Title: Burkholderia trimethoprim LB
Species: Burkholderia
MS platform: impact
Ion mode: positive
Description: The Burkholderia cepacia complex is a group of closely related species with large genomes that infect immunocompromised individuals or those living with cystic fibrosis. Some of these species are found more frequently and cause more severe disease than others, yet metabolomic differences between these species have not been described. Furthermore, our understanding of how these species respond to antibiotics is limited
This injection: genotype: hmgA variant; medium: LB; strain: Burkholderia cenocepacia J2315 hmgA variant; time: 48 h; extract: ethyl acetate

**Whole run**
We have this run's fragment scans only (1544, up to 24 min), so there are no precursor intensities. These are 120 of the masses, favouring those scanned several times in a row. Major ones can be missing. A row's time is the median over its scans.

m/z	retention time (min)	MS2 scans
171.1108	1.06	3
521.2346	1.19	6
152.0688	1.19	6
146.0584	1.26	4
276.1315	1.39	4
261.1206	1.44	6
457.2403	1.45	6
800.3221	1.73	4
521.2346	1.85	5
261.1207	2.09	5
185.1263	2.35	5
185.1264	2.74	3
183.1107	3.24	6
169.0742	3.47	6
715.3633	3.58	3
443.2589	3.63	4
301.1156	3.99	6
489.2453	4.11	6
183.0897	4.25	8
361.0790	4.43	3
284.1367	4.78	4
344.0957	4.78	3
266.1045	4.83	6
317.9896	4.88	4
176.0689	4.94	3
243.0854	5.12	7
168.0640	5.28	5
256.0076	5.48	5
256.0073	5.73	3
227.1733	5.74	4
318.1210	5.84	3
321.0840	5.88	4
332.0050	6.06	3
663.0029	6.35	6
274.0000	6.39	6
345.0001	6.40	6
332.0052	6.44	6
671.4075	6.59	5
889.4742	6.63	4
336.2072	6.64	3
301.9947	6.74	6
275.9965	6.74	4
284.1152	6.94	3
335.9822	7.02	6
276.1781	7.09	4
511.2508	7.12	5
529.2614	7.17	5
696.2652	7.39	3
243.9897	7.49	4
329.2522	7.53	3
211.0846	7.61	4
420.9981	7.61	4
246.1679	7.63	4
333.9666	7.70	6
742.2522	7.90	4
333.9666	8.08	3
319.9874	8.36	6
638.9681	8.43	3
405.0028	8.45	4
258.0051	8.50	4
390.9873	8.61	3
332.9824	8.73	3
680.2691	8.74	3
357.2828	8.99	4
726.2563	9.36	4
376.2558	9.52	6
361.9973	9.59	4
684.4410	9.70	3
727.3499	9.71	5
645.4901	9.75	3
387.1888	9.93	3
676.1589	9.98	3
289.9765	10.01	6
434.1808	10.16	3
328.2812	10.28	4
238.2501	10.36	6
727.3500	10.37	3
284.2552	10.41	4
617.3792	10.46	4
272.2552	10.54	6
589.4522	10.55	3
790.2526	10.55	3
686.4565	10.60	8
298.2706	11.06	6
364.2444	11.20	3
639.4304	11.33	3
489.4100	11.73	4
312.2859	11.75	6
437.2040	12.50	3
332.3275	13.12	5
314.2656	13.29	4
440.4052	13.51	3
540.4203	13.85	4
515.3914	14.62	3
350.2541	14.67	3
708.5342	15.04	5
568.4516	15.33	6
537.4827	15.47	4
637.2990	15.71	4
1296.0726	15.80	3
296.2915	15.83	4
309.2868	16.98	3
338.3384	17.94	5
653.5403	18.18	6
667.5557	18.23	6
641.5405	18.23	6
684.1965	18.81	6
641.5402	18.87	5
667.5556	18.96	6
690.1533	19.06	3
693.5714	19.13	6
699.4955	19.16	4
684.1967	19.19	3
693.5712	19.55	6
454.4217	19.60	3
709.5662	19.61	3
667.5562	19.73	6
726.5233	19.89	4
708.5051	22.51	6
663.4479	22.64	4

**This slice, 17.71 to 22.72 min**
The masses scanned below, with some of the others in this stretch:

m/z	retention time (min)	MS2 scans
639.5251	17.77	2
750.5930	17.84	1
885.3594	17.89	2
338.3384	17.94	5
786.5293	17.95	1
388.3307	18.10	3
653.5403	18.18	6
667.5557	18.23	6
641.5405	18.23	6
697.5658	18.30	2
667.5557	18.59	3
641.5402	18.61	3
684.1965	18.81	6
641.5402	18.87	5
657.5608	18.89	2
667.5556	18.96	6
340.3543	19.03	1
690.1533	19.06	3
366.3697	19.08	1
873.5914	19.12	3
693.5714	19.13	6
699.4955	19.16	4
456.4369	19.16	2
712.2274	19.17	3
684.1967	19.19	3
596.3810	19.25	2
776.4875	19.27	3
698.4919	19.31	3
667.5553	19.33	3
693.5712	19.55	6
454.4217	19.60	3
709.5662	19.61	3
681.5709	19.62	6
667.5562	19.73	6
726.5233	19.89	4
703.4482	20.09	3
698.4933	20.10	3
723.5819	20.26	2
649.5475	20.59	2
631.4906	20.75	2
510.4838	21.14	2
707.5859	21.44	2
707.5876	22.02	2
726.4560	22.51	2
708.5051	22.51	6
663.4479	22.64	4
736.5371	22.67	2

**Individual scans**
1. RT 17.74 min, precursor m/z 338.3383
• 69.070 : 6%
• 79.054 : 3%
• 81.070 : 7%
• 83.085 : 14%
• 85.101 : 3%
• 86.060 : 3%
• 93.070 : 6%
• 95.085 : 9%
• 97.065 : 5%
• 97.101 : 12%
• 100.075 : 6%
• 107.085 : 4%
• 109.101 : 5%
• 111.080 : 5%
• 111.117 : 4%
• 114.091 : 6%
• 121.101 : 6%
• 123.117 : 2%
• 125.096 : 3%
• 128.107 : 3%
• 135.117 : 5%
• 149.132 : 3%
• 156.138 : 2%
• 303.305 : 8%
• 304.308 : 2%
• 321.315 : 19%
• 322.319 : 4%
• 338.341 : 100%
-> Ion C22H44NO+, likely [M+H]+ of C22H43NO; structure open.
Annotated peaks: 69.070 = C5H9+; 79.054 = C6H7+; 81.070 = C6H9+; 83.085 = C6H11+; 85.101 = C6H13+; 86.060 = C4H8NO+; 93.070 = C7H9+; 95.085 = C7H11+; 97.065 = C6H9O+; 97.101 = C7H13+; 100.075 = C5H10NO+; 107.085 = C8H11+; 109.101 = C8H13+; 111.080 = C7H11O+; 111.117 = C8H15+; 114.091 = C6H12NO+; 121.101 = C9H13+; 123.117 = C9H15+; 125.096 = C8H13O+; 128.107 = C7H14NO+; 135.117 = C10H15+; 149.132 = C11H17+; 156.138 = C9H18NO+; 303.305 = C22H39+ (H2O + NH3 lost); 321.315 = C22H41O+ (NH3 lost); 338.341 = precursor

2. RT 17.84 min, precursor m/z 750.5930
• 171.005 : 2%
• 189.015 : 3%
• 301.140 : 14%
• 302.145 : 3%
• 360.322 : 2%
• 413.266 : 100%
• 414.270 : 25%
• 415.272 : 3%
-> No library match. Ranked ion formulas (unconfirmed): C41H85NO8P+, score 0.55. Top candidate: [M+H]+ of C41H84NO8P. Assuming C41H85NO8P+: assigned product ions: 413.266 C19H42O7P+, 301.140 C11H26O7P+.

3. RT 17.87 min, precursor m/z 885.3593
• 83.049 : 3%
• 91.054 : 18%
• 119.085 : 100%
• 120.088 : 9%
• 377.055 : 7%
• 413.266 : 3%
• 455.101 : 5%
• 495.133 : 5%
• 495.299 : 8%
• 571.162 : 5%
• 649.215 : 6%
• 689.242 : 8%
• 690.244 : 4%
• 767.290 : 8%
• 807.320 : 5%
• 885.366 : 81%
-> Tentatively CC(C)(c1ccccc1)c1ccc(OP2(=O)OCC3(CO2)COP(=O)(Oc2ccc(C(C)(C)c4ccccc4)cc2C(C)(C)c2ccccc2)OC3)c(C(C)(C)c2ccccc2)c1 (C53H58O8P2, [M+H]+). This scan alone may not settle the call.
Annotated peaks: 91.054 = C7H7+; 119.085 = C9H11+; 377.055 = C14H19O8P2+; 455.101 = C20H25O8P2+; 495.133 = C23H29O8P2+; 571.162 = C29H33O8P2+; 767.290 = C51H44O5P+; 807.320 = C47H53O8P2+ (C6H6 lost); 885.366 = precursor
Chance of each structure for C53H58O8P2 [M+H]+: CC(C)(c1ccccc1)c1ccc(OP2(=O)OCC3(CO2)COP(=O)(Oc2ccc(C(C)(C)c4ccccc4)cc2C(C)(C)c2ccccc2)OC3)c(C(C)(C)c2ccccc2)c1: 52%; something else: 48%

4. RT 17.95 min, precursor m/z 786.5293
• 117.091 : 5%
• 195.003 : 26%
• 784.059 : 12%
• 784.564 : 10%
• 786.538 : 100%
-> Best ion formula, uncertain: C41H79NaO10P+.

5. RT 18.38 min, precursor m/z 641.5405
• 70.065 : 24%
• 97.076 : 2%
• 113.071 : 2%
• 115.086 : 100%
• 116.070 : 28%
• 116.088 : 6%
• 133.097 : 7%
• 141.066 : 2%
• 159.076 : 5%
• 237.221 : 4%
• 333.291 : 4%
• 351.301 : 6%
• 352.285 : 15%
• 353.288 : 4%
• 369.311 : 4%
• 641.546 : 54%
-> Ion C37H73N2O6+, likely [M+H]+ of C37H72N2O6; structure open.
Annotated peaks: 70.065 = C4H8N+; 115.086 = C5H11N2O+; 116.070 = C5H10NO2+; 133.097 = C5H13N2O2+; 159.076 = C6H11N2O3+; 351.301 = C21H39N2O2+; 641.546 = precursor

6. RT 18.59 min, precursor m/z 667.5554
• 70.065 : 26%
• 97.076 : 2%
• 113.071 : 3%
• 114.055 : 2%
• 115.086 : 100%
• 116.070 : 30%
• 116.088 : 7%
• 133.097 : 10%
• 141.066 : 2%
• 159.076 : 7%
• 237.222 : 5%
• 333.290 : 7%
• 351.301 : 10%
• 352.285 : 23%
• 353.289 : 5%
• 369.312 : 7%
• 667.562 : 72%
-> Ion C39H75N2O6+, likely [M+H]+ of C39H74N2O6; structure open.
Annotated peaks: 70.065 = C4H8N+; 115.086 = C5H11N2O+; 116.070 = C5H10NO2+; 133.097 = C5H13N2O2+; 159.076 = C6H11N2O3+; 237.222 = C16H29O+; 333.290 = C21H37N2O+; 351.301 = C21H39N2O2+; 352.285 = C24H36N2+•; 667.562 = precursor
Chance of each structure for C39H74N2O6 [M+H]+: CCCCCCC=CCCCCCCCC(O)CC(=O)OC(CCCCCCCCCCCCC)CC(=O)NC(CCCN)C(=O)O (in silico): 11%; something else: 89%

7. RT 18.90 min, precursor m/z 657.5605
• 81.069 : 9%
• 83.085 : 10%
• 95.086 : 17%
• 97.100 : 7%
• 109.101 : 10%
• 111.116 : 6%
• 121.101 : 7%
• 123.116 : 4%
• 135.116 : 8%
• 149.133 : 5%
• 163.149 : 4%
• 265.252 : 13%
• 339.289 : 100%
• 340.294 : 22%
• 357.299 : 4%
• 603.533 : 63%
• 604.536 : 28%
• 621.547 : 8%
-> Best ion formula, uncertain: C39H77O7+.
Annotated peaks: 81.069 = C6H9+; 83.085 = C6H11+; 95.086 = C7H11+; 97.100 = C7H13+; 109.101 = C8H13+; 111.116 = C8H15+; 121.101 = C9H13+; 123.116 = C9H15+; 135.116 = C10H15+; 265.252 = C18H33O+; 339.289 = C21H39O3+; 357.299 = C21H41O4+; 603.533 = C39H71O4+ (3 H2O lost)

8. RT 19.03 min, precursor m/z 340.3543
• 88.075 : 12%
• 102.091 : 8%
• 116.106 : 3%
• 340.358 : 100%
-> [M+H]+ of C22H45NO; a weak lead is Docosanamide, CCCCCCCCCCCCCCCCCCCCCC(N)=O or something close to it.
Annotated peaks: 88.075 = C4H10NO+; 102.091 = C5H12NO+; 116.106 = C6H14NO+; 340.358 = precursor

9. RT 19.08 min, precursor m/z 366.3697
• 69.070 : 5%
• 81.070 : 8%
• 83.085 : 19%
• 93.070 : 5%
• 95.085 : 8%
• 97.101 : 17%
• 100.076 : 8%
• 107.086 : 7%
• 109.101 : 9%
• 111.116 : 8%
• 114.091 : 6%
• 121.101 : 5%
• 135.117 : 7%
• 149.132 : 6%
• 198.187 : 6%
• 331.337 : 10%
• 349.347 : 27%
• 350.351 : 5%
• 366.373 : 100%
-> Tentatively the lipid FA 24:1 amide (C24H47NO, [M+H]+).
Annotated peaks: 69.070 = C5H9+; 81.070 = C6H9+; 83.085 = C6H11+; 93.070 = C7H9+; 95.085 = C7H11+; 97.101 = C7H13+; 100.076 = C5H10NO+; 107.086 = C8H11+; 109.101 = C8H13+; 111.116 = C8H15+; 114.091 = C6H12NO+; 121.101 = C9H13+; 135.117 = C10H15+; 149.132 = C11H17+; 349.347 = C24H45O+ (NH3 lost); 366.373 = precursor

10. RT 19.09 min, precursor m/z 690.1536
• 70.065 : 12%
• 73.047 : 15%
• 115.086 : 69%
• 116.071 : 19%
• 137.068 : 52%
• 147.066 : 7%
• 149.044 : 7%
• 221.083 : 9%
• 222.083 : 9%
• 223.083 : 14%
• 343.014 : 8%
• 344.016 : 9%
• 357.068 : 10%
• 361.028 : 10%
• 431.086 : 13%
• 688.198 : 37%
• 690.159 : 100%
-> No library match. No confident formula. By mass alone: 149.044 C5H9O5+, 116.071 C5H10NO2+, 115.086 C5H11N2O+, 70.065 C4H8N+. Commonly read as 70.065 (proline immonium), though other structures fit.

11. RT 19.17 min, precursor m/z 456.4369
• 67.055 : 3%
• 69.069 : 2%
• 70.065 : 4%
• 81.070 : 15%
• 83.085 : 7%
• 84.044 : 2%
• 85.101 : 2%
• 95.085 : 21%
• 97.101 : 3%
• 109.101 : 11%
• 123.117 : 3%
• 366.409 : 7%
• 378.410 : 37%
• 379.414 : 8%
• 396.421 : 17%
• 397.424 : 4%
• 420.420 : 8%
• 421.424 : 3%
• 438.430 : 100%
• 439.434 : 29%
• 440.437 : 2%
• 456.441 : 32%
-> Likely the lipid Cer 28:0;O2 (C28H57NO3, [M+H]+).
Annotated peaks: 70.065 = C4H8N+; 81.070 = C6H9+; 83.085 = C6H11+; 95.085 = C7H11+; 109.101 = C8H13+; 366.409 = C25H52N+ (C3H6O3 lost); 378.410 = C26H52N+ (C2H6O3 lost); 420.420 = C28H54NO+ (2 H2O lost); 438.430 = C28H56NO2+ (H2O lost); 456.441 = precursor

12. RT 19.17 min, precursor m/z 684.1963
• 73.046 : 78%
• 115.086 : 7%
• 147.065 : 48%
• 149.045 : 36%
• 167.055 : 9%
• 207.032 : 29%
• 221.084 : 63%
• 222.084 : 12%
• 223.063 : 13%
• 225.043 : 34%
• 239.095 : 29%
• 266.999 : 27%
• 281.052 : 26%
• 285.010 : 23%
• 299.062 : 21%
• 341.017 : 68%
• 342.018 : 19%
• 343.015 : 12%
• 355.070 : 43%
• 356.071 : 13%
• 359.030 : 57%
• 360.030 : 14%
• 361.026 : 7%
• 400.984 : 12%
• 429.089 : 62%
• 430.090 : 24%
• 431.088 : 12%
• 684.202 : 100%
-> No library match. No confident formula. By mass alone: 149.045 C5H9O5+, 115.086 C5H11N2O+.

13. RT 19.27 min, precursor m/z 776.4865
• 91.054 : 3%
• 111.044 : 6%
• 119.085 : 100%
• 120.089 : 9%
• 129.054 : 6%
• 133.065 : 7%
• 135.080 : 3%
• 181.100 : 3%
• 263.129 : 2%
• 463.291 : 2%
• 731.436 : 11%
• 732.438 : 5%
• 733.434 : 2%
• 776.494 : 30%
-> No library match. No confident formula. Losses from the precursor: C2H7N to 731.436. By mass alone: 119.085 C9H11+, 111.044 C6H7O2+.

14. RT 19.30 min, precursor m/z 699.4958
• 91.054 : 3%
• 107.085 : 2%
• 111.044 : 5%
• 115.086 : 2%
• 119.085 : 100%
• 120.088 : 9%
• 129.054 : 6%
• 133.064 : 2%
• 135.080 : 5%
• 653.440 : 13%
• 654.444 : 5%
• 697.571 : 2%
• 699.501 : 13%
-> Best ion formula, uncertain: C42H68NO7+. The selected precursor is its M+1 isotope peak.

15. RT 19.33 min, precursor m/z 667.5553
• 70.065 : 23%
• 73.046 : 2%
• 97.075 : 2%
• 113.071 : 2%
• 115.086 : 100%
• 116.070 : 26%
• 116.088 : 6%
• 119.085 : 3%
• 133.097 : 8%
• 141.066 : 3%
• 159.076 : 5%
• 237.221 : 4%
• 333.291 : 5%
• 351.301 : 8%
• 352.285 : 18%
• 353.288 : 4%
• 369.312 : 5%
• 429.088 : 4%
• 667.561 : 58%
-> Ion C39H75N2O6+, likely [M+H]+ of C39H74N2O6; structure open.
Annotated peaks: 70.065 = C4H8N+; 115.086 = C5H11N2O+; 116.070 = C5H10NO2+; 133.097 = C5H13N2O2+; 159.076 = C6H11N2O3+; 237.221 = C16H29O+; 667.561 = precursor
Chance of each structure for C39H74N2O6 [M+H]+: CCCCCCC=CCCCCCCCC(O)CC(=O)OC(CCCCCCCCCCCCC)CC(=O)NC(CCCN)C(=O)O (in silico): 11%; something else: 89%

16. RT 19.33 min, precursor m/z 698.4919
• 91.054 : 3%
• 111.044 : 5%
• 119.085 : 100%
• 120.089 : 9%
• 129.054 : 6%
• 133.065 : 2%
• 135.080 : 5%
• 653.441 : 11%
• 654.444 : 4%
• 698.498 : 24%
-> Best ion formula, uncertain: C42H68NO7+. This scan alone may not settle the call.
Annotated peaks: 111.044 = C6H7O2+; 119.085 = C9H11+; 129.054 = C6H9O3+; 135.080 = C9H11O+; 653.441 = C40H61O7+ (C2H7N lost); 698.498 = precursor
Chance of each structure for C42H64O7 [M+NH4]+: CCCCCCCCCCCCCCCCCC(=O)OCC(O)C1OC(c2ccc(C)c(C)c2)OC2COC(c3ccc(C)c(C)c3)OC21: 21%; something else: 79%

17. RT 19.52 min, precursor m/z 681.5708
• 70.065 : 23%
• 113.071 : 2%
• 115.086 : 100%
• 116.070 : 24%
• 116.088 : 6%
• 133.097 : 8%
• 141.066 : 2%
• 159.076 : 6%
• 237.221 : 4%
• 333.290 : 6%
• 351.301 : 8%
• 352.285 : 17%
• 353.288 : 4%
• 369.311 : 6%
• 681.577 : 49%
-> [M+H]+ of C40H76N2O6; a weak lead is CCCCCCCCCCCCCC(CC(=O)NC(CCCN)C(=O)O)OC(=O)CC(O)CCCCCCCC1CC1CCCCCC or something close to it. Class: Carboxylic acids and derivatives.
Annotated peaks: 70.065 = C4H8N+; 115.086 = C5H11N2O+; 116.070 = C5H10NO2+; 133.097 = C5H13N2O2+; 159.076 = C6H11N2O3+; 237.221 = C16H29O+; 333.290 = C21H37N2O+; 351.301 = C21H39N2O2+; 352.285 = C21H38NO3+; 369.311 = C21H41N2O3+; 681.577 = precursor

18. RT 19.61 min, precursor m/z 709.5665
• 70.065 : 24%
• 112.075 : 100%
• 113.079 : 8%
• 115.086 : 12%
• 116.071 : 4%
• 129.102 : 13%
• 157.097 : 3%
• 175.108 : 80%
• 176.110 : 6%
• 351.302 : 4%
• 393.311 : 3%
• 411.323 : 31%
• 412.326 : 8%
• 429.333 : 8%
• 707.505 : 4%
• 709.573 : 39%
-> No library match. No confident formula. By mass alone: 129.102 C6H13N2O+, 115.086 C5H11N2O+, 112.075 C6H10NO+, 70.065 C4H8N+. Commonly read as 70.065 (proline immonium), though other structures fit.

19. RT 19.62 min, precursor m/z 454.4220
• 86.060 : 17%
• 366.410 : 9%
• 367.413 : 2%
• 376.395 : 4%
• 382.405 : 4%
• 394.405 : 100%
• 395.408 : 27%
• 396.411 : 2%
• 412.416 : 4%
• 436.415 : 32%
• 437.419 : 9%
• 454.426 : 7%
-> Ion C28H56NO3+, likely [M+H]+ of C28H55NO3; structure open.

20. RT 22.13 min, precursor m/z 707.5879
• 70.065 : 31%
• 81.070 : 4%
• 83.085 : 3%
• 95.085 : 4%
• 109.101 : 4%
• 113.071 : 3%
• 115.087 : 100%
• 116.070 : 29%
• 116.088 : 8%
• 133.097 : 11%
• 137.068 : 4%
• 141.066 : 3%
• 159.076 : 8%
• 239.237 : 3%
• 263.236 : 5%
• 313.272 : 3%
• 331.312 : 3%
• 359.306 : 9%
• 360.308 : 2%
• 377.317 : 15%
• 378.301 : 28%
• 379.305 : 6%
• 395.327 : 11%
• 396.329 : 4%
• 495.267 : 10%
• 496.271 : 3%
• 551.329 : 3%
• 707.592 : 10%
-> Ion C42H79N2O6+, likely [M+H]+ of C42H78N2O6; structure open.
Annotated peaks: 70.065 = C4H8N+; 95.085 = C7H11+; 109.101 = C8H13+; 115.087 = C5H11N2O+; 116.070 = C5H10NO2+; 133.097 = C5H13N2O2+; 159.076 = C6H11N2O3+; 263.236 = C18H31O+; 359.306 = C23H39N2O+; 707.592 = precursor

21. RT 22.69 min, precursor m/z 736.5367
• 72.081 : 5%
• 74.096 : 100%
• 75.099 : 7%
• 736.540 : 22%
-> Best ion formula, uncertain: C51H71NNaO+. This scan alone may not settle the call.
Annotated peaks: 72.081 = C4H10N+; 74.096 = C4H12N+; 736.540 = precursor

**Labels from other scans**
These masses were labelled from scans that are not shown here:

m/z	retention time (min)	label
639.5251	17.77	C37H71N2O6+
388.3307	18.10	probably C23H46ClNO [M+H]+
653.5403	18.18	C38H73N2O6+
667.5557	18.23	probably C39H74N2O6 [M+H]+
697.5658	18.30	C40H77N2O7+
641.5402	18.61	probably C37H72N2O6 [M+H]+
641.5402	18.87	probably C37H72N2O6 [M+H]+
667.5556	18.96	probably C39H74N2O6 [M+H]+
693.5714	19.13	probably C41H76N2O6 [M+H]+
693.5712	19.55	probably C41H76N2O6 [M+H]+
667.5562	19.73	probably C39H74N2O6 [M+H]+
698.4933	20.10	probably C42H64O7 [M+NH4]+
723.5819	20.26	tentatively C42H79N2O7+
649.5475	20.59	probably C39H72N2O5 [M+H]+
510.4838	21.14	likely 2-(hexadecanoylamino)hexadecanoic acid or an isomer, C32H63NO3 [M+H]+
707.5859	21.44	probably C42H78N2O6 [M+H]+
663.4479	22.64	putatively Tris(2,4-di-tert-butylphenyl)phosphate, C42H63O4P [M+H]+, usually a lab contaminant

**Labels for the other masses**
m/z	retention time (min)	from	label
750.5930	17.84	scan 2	no label
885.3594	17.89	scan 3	tentatively CC(C)(c1ccccc1)c1ccc(OP2(=O)OCC3(CO2)COP(=O)(Oc2ccc(C(C)(C)c4ccccc4)cc2C(C)(C)c2ccccc2)OC3)c(C(C)(C)c2ccccc2)c1, C53H58O8P2 [M+H]+, usually a lab contaminant
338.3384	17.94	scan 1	probably C22H43NO [M+H]+
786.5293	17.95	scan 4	perhaps an isotope peak of C41H79NaO10P+
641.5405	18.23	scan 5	probably C37H72N2O6 [M+H]+
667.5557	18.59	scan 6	probably C39H74N2O6 [M+H]+
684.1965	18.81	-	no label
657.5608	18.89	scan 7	tentatively C39H77O7+
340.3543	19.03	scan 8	tentatively Docosanamide or an isomer, C22H45NO [M+H]+, usually a lab contaminant
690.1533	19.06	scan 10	no label
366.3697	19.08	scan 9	tentatively FA 24:1 amide, C24H47NO [M+H]+, usually a lab contaminant
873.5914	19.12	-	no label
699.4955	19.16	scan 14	perhaps an isotope peak of C42H68NO7+
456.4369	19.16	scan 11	likely Cer 28:0;O2, C28H57NO3 [M+H]+
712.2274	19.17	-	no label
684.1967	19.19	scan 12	no label
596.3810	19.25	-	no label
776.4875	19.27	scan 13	no label
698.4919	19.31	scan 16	tentatively C42H68NO7+
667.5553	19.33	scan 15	probably C39H74N2O6 [M+H]+
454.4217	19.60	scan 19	probably C28H55NO3 [M+H]+
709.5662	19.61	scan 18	no label
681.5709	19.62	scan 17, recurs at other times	tentatively CCCCCCCCCCCCCC(CC(=O)NC(CCCN)C(=O)O)OC(=O)CC(O)CCCCCCCC1CC1CCCCCC or an isomer, C40H76N2O6 [M+H]+ (perhaps background, or a peak's tail)
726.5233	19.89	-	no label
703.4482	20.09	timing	probably [M+Na]+ of the molecule that gives 698.4933 (C42H64O7)
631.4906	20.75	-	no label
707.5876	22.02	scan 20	probably C42H78N2O6 [M+H]+
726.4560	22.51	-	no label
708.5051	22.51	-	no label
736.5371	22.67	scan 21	tentatively C51H71NNaO+

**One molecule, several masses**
- At 20.10 min, 2 masses probably come from one molecule, C42H64O7: 698.4933 [M+NH4]+ and 703.4482 [M+Na]+.